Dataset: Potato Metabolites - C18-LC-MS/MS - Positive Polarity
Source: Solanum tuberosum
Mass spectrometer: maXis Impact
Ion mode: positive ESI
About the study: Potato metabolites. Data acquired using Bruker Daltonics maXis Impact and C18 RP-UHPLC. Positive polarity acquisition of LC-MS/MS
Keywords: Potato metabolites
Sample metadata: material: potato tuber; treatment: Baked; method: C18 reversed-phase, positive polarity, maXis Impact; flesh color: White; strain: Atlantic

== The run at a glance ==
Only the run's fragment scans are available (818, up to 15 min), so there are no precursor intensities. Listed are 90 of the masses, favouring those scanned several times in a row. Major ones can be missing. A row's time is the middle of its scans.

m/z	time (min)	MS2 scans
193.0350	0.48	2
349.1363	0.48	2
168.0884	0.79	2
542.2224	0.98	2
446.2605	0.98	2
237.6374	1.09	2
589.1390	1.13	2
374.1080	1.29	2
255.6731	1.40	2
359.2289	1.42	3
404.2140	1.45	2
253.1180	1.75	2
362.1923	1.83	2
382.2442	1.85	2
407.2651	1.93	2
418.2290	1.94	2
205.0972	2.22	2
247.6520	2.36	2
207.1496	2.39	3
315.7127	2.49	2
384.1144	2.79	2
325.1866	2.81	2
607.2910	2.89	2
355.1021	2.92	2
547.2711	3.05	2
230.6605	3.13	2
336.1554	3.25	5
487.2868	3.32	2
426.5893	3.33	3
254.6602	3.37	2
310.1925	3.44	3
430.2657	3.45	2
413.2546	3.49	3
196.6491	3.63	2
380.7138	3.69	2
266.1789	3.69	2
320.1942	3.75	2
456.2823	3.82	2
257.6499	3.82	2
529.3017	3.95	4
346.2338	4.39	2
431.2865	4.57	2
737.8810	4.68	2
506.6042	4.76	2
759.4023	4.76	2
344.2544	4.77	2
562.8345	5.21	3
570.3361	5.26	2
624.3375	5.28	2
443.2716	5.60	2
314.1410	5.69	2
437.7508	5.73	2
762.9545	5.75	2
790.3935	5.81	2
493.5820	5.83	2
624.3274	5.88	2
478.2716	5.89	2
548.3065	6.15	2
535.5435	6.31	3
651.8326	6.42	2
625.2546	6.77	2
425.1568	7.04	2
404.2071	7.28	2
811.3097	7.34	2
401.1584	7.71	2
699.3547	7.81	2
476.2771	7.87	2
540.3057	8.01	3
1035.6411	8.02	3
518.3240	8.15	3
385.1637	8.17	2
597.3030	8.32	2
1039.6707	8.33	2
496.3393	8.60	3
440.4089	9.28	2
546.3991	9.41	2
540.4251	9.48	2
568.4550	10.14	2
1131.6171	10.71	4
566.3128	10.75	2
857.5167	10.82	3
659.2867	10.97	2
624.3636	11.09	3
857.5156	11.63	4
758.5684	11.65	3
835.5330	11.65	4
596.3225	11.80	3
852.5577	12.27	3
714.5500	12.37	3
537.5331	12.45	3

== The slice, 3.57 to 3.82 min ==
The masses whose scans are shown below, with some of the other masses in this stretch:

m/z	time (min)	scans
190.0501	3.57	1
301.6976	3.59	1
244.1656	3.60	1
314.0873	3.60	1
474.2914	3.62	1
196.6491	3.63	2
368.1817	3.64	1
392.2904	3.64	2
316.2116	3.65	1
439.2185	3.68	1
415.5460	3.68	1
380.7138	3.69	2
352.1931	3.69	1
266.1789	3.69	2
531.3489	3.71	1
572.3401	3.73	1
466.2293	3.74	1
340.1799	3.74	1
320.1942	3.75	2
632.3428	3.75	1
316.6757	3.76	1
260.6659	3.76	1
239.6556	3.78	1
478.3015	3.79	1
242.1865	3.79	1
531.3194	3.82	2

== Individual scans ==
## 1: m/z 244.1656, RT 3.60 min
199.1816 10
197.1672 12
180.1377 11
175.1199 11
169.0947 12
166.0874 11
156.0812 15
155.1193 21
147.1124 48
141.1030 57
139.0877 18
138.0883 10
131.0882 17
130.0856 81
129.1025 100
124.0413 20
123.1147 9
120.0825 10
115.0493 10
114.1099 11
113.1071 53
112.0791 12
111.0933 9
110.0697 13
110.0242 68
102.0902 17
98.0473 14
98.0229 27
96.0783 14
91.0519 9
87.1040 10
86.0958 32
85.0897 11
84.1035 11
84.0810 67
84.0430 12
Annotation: By mass alone: 141.1030 C7H13N2O+, 139.0877 C7H11N2O+, 115.0493 C4H7N2O2+, 113.1071 C6H13N2+, 86.0958 C5H12N+, 84.0810 C5H10N+. Tentative formulas, best first: C11H22N3O3+, score 0.35. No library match.

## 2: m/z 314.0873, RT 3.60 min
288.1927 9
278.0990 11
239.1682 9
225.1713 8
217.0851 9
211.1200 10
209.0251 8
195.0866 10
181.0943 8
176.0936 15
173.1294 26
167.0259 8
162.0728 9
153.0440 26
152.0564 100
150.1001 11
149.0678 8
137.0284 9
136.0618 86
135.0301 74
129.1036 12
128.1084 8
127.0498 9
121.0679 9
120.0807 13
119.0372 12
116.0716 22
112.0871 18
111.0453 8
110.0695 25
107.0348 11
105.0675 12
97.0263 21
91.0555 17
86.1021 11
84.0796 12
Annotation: By mass alone: 116.0716 C5H10NO2+, 84.0796 C5H10N+. Formula: undetermined. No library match.

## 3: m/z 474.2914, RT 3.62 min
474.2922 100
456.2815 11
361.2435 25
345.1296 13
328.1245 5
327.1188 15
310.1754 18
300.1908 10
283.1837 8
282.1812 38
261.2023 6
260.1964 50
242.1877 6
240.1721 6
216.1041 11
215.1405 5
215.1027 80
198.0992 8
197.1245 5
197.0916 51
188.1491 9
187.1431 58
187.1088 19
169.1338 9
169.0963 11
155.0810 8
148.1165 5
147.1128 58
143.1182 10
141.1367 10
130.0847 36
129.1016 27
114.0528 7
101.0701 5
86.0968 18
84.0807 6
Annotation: C21H40N5O7+; most likely C21H39N5O7 as [M+H]+. No structure assigned. Class: Carboxylic acids and derivatives.
Assigned peaks:
- 84.0807: C5H10N+
- 86.0968: C5H12N+
- 101.0701: C4H9N2O+
- 143.1182: C7H15N2O+
- 147.1128: C6H15N2O2+
- 155.0810: C7H11N2O2+
- 169.0963: C8H13N2O2+
- 169.1338: C9H17N2O+
- 187.1088: C8H15N2O3+
- 187.1431: C9H19N2O2+
- 197.0916: C9H13N2O3+
- 197.1245: C5H17N4O4+
- 198.0992: C7H12N5O2+
- 215.1027: C9H15N2O4+
- 215.1405: C10H19N2O3+
- 260.1964: C12H26N3O3+
- 282.1812: C14H24N3O3+
- 300.1908: C14H26N3O4+
- 310.1754: C15H24N3O4+
- 361.2435: C16H33N4O5+
- 456.2815: C21H38N5O6+ loss of H2O
- 474.2922: C21H40N5O7+ precursor
Chance of each structure for C21H39N5O7 [M+H]+:
- 13% CC(=O)NC(C)C(=O)NC(C(=O)NC(CC(C)C)C(=O)NC(CCCCN)C(=O)O)C(C)O (in silico)
- 87% none of these

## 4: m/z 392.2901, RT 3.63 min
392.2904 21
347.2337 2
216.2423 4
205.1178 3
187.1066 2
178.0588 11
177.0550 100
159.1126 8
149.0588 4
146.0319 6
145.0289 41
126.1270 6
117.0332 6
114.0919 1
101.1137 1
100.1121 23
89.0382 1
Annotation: C22H38N3O3+; most likely C22H37N3O3 as [M+H]+. No structure assigned.
Assigned peaks:
- 100.1121: C6H14N+
- 117.0332: C8H5O+
- 126.1270: C8H16N+
- 145.0289: C9H5O2+
- 159.1126: C7H15N2O2+
- 177.0550: C10H9O3+
- 392.2904: C22H38N3O3+ precursor
Chance of each structure for C22H37N3O3 [M+H]+:
- 21% COc1cc(C=CC(=O)N(CCCCN(C)C)CCCCN(C)C)ccc1O (in silico)
- 79% none of these

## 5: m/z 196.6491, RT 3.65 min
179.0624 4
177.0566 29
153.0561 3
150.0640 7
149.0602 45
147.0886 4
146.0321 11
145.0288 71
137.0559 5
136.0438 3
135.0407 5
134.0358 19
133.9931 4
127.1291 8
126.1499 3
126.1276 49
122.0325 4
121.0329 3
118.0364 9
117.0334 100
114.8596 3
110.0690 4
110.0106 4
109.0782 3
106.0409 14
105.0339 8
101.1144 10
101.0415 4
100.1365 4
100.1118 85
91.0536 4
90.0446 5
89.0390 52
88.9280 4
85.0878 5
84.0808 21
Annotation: Formula: undetermined. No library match.

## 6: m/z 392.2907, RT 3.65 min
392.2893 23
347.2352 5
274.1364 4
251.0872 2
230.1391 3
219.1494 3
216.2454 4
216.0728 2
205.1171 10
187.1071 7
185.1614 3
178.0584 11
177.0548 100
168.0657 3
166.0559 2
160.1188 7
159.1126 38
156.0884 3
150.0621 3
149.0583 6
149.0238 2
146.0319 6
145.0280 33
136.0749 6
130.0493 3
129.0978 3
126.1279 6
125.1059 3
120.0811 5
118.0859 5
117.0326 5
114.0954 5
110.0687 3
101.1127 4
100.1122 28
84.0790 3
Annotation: By mass alone: 126.1279 C8H16N+, 100.1122 C6H14N+. Formula: undetermined. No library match.

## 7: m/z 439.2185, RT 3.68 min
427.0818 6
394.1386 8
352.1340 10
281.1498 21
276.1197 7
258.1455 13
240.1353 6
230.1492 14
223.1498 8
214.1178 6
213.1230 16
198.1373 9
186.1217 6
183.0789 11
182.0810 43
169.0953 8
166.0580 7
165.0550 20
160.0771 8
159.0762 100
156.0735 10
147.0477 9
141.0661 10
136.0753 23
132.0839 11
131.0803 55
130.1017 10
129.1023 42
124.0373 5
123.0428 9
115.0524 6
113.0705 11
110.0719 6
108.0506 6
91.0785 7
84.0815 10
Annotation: C20H31N4O7+; most likely C20H30N4O7 as [M+H]+. No structure assigned.
Assigned peaks:
- 84.0815: C5H10N+
- 110.0719: C5H8N3+
- 113.0705: C5H9N2O+
- 131.0803: C5H11N2O2+
- 136.0753: C8H10NO+
- 141.0661: C6H9N2O2+
- 159.0762: C6H11N2O3+
- 165.0550: C9H9O3+
- 182.0810: C9H12NO3+
- 213.1230: C10H17N2O3+
- 214.1178: C9H16N3O3+
- 230.1492: C10H20N3O3+
- 258.1455: C11H20N3O4+
- 276.1197: C10H18N3O6+
- 281.1498: C14H21N2O4+
Chance of each structure for C20H30N4O7 [M+H]+:
- 18% CC(C)C(NC(=O)CNC(=O)C(N)C(C)O)C(=O)NC(Cc1ccc(O)cc1)C(=O)O (in silico)
- 82% none of these

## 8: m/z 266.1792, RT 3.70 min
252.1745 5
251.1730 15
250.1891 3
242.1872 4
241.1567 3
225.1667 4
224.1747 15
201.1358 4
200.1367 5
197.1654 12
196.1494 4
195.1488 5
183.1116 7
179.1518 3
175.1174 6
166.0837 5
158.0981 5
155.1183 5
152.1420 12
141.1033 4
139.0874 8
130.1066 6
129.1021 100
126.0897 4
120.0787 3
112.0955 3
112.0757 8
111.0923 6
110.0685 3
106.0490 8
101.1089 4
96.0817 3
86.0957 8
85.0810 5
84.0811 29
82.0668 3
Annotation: By mass alone: 106.0490 C3H8NO3+, 86.0957 C5H12N+. Formula: undetermined. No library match.

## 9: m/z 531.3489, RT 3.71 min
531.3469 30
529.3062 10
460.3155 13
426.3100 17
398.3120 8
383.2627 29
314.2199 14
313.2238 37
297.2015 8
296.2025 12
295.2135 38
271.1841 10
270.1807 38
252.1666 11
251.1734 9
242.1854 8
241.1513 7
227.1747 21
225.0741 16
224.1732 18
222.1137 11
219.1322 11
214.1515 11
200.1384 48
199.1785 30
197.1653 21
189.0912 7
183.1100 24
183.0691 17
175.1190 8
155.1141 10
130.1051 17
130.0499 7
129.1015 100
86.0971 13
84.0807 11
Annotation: By mass alone: 130.0499 C5H8NO3+, 86.0971 C5H12N+, 84.0807 C5H10N+. Formula: undetermined. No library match.

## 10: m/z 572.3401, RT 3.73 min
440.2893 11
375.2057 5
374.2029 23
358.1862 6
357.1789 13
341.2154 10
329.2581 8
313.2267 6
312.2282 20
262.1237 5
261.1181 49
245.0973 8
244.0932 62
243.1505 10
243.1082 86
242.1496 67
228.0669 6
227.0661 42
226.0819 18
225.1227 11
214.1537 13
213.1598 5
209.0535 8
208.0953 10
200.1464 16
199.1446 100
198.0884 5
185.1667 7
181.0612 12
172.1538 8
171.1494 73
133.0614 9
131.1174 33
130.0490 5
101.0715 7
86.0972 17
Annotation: C25H46N7O8+; most likely C25H45N7O8 as [M+H]+. No structure assigned.
Assigned peaks:
- 86.0972: C5H12N+
- 101.0715: C4H9N2O+
- 130.0490: C5H8NO3+
- 131.1174: C6H15N2O+
- 133.0614: C4H9N2O3+
- 171.1494: C9H19N2O+
- 181.0612: C8H9N2O3+
- 199.1446: C10H19N2O2+
- 213.1598: C11H21N2O2+
- 225.1227: C11H17N2O3+
- 242.1496: C11H20N3O3+
- 261.1181: C9H17N4O5+
- 312.2282: C16H30N3O3+
- 313.2267: C20H29N2O+
- 329.2581: C21H33N2O+
- 357.1789: C15H25N4O6+
- 358.1862: C17H28NO7+
- 374.2029: C15H28N5O6+

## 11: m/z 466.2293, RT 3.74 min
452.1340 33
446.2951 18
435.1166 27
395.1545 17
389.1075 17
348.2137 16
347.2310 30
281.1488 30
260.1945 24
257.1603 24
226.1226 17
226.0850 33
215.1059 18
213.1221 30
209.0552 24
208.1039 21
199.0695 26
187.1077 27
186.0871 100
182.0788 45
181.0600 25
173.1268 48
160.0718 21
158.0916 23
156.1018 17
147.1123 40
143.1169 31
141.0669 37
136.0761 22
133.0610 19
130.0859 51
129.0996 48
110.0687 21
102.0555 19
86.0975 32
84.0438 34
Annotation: By mass alone: 147.1123 C6H15N2O2+, 102.0555 C4H8NO2+, 86.0975 C5H12N+, 84.0438 C4H6NO+. Formula: undetermined. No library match.

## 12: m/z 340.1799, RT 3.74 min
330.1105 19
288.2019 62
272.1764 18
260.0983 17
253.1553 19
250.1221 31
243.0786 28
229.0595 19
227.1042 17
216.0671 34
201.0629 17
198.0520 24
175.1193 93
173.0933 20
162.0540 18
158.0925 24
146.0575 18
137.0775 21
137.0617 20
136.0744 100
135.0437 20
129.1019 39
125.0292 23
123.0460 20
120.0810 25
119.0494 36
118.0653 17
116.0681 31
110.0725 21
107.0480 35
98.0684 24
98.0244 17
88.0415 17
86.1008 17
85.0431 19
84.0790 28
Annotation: By mass alone: 118.0653 C8H8N+, 98.0244 C4H4NO2+. Formula: undetermined. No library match.

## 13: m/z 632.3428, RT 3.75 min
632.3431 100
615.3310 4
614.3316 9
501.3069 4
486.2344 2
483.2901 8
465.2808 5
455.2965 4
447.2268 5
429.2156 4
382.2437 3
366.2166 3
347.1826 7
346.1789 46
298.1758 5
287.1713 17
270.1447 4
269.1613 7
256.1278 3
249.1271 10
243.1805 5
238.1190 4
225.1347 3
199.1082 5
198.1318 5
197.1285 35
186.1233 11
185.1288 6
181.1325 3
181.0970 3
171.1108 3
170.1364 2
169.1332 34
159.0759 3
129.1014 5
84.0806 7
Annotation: C27H50N7O8S+; most likely C27H49N7O8S as [M+H]+. No structure assigned.
Assigned peaks:
- 84.0806: C5H10N+
- 159.0759: C6H11N2O3+
- 169.1332: C9H17N2O+
- 181.0970: C9H13N2O2+
- 181.1325: C10H17N2O+
- 185.1288: C9H17N2O2+
- 186.1233: C8H16N3O2+
- 197.1285: C10H17N2O2+
- 199.1082: C9H15N2O3+
- 238.1190: C11H16N3O3+
- 243.1805: C11H23N4O2+
- 287.1713: C12H23N4O4+
- 366.2166: C14H32N5O4S+
- 447.2268: C19H35N4O6S+
- 614.3316: C27H48N7O7S+ loss of H2O
- 632.3431: C27H50N7O8S+ precursor

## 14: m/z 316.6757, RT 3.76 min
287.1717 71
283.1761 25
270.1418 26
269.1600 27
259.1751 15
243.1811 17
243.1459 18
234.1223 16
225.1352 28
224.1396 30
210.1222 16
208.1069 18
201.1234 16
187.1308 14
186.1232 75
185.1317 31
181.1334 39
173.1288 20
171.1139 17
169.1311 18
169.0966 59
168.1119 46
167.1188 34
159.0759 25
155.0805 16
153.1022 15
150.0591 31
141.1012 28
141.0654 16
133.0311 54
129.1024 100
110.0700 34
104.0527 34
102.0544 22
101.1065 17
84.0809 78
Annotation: By mass alone: 102.0544 C4H8NO2+, 101.1065 C5H13N2+, 84.0809 C5H10N+. Formula: undetermined. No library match.

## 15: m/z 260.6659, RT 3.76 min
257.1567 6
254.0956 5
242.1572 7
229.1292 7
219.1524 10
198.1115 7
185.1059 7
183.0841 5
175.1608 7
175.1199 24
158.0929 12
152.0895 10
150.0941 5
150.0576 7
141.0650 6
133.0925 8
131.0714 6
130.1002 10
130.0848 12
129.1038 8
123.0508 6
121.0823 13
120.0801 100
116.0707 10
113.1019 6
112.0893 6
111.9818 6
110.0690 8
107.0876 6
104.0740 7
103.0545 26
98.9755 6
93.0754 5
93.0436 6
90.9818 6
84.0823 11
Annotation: Formula: undetermined. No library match.

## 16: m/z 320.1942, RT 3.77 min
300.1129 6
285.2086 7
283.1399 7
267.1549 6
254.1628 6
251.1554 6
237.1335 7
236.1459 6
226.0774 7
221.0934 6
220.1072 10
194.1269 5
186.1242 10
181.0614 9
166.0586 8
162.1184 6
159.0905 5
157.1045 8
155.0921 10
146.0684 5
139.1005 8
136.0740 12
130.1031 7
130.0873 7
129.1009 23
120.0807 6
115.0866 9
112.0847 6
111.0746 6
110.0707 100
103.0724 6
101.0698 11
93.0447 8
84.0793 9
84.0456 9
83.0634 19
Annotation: Best ion formula, uncertain: C15H27N3NaO3+. Another ion of the same compound would help confirm this.
Assigned peaks:
- 93.0447: C5H5N2+
- 101.0698: C4H9N2O+
- 110.0707: C5H8N3+
- 112.0847: C3H11N3Na+
- 115.0866: C5H11N2O+
- 130.0873: C6H12NO2+
- 136.0740: C6H11NNaO+
- 146.0684: C6H9N3Na+
- 159.0905: C10H11N2+
- 166.0586: C5H9N3NaO2+
- 181.0614: C8H9N2O3+
- 194.1269: C8H17N3NaO+

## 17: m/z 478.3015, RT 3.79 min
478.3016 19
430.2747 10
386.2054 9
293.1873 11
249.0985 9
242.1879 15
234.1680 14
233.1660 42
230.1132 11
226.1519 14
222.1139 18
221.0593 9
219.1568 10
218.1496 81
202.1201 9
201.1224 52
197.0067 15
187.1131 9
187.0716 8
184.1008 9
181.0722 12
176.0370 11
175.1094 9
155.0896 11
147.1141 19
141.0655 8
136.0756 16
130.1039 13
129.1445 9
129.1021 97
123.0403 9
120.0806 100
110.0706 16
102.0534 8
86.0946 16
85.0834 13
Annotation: Best ion formula, uncertain: C24H40N5O5+.
Assigned peaks:
- 110.0706: C5H8N3+
- 123.0403: C2H7N2O4+
- 136.0756: C8H10NO+
- 141.0655: C6H9N2O2+
- 181.0722: C7H9N4O2+
- 187.0716: C7H11N2O4+
- 201.1224: C9H17N2O3+
- 218.1496: C9H20N3O3+
- 221.0593: C15H9O2+
- 222.1139: C12H16NO3+
- 226.1519: C6H20N5O4+
- 230.1132: C9H16N3O4+
- 233.1660: C14H21N2O+
- 249.0985: C11H13N4O3+
- 293.1873: C16H25N2O3+
- 386.2054: C21H28N3O4+
- 478.3016: C24H40N5O5+ precursor

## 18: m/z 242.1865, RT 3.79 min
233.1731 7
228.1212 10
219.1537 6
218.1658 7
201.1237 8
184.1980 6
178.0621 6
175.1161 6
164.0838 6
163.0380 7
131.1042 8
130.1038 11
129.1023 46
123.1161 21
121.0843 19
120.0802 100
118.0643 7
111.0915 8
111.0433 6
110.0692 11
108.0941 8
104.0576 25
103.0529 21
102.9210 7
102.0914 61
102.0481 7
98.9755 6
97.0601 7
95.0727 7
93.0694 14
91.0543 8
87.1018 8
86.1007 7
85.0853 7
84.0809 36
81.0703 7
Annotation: By mass alone: 111.0915 C6H11N2+, 93.0694 C7H9+, 91.0543 C7H7+, 84.0809 C5H10N+, 81.0703 C6H9+. Tentative formulas, best first: C12H24N3O2+, score 0.30. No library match.

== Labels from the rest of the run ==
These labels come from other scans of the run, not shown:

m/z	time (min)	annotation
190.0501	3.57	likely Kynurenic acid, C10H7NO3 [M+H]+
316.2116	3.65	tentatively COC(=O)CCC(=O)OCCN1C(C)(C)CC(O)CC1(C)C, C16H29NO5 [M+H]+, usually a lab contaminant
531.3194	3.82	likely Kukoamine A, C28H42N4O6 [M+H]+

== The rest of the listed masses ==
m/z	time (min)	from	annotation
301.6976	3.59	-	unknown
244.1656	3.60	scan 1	unknown
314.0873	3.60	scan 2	unknown
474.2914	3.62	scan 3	probably C21H39N5O7 [M+H]+
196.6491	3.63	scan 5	unknown
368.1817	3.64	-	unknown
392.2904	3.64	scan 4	probably C22H37N3O3 [M+H]+
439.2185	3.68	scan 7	probably C20H30N4O7 [M+H]+
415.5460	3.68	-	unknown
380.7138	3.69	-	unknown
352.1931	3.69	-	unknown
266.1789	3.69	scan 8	unknown
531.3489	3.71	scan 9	unknown
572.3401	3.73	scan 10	probably C25H45N7O8 [M+H]+
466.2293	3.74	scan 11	unknown
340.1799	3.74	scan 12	unknown
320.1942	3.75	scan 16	tentatively C15H27N3NaO3+
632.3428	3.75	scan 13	probably C27H49N7O8S [M+H]+
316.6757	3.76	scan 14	unknown
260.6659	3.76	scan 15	unknown
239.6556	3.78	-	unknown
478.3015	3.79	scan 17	tentatively C24H40N5O5+
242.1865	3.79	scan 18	unknown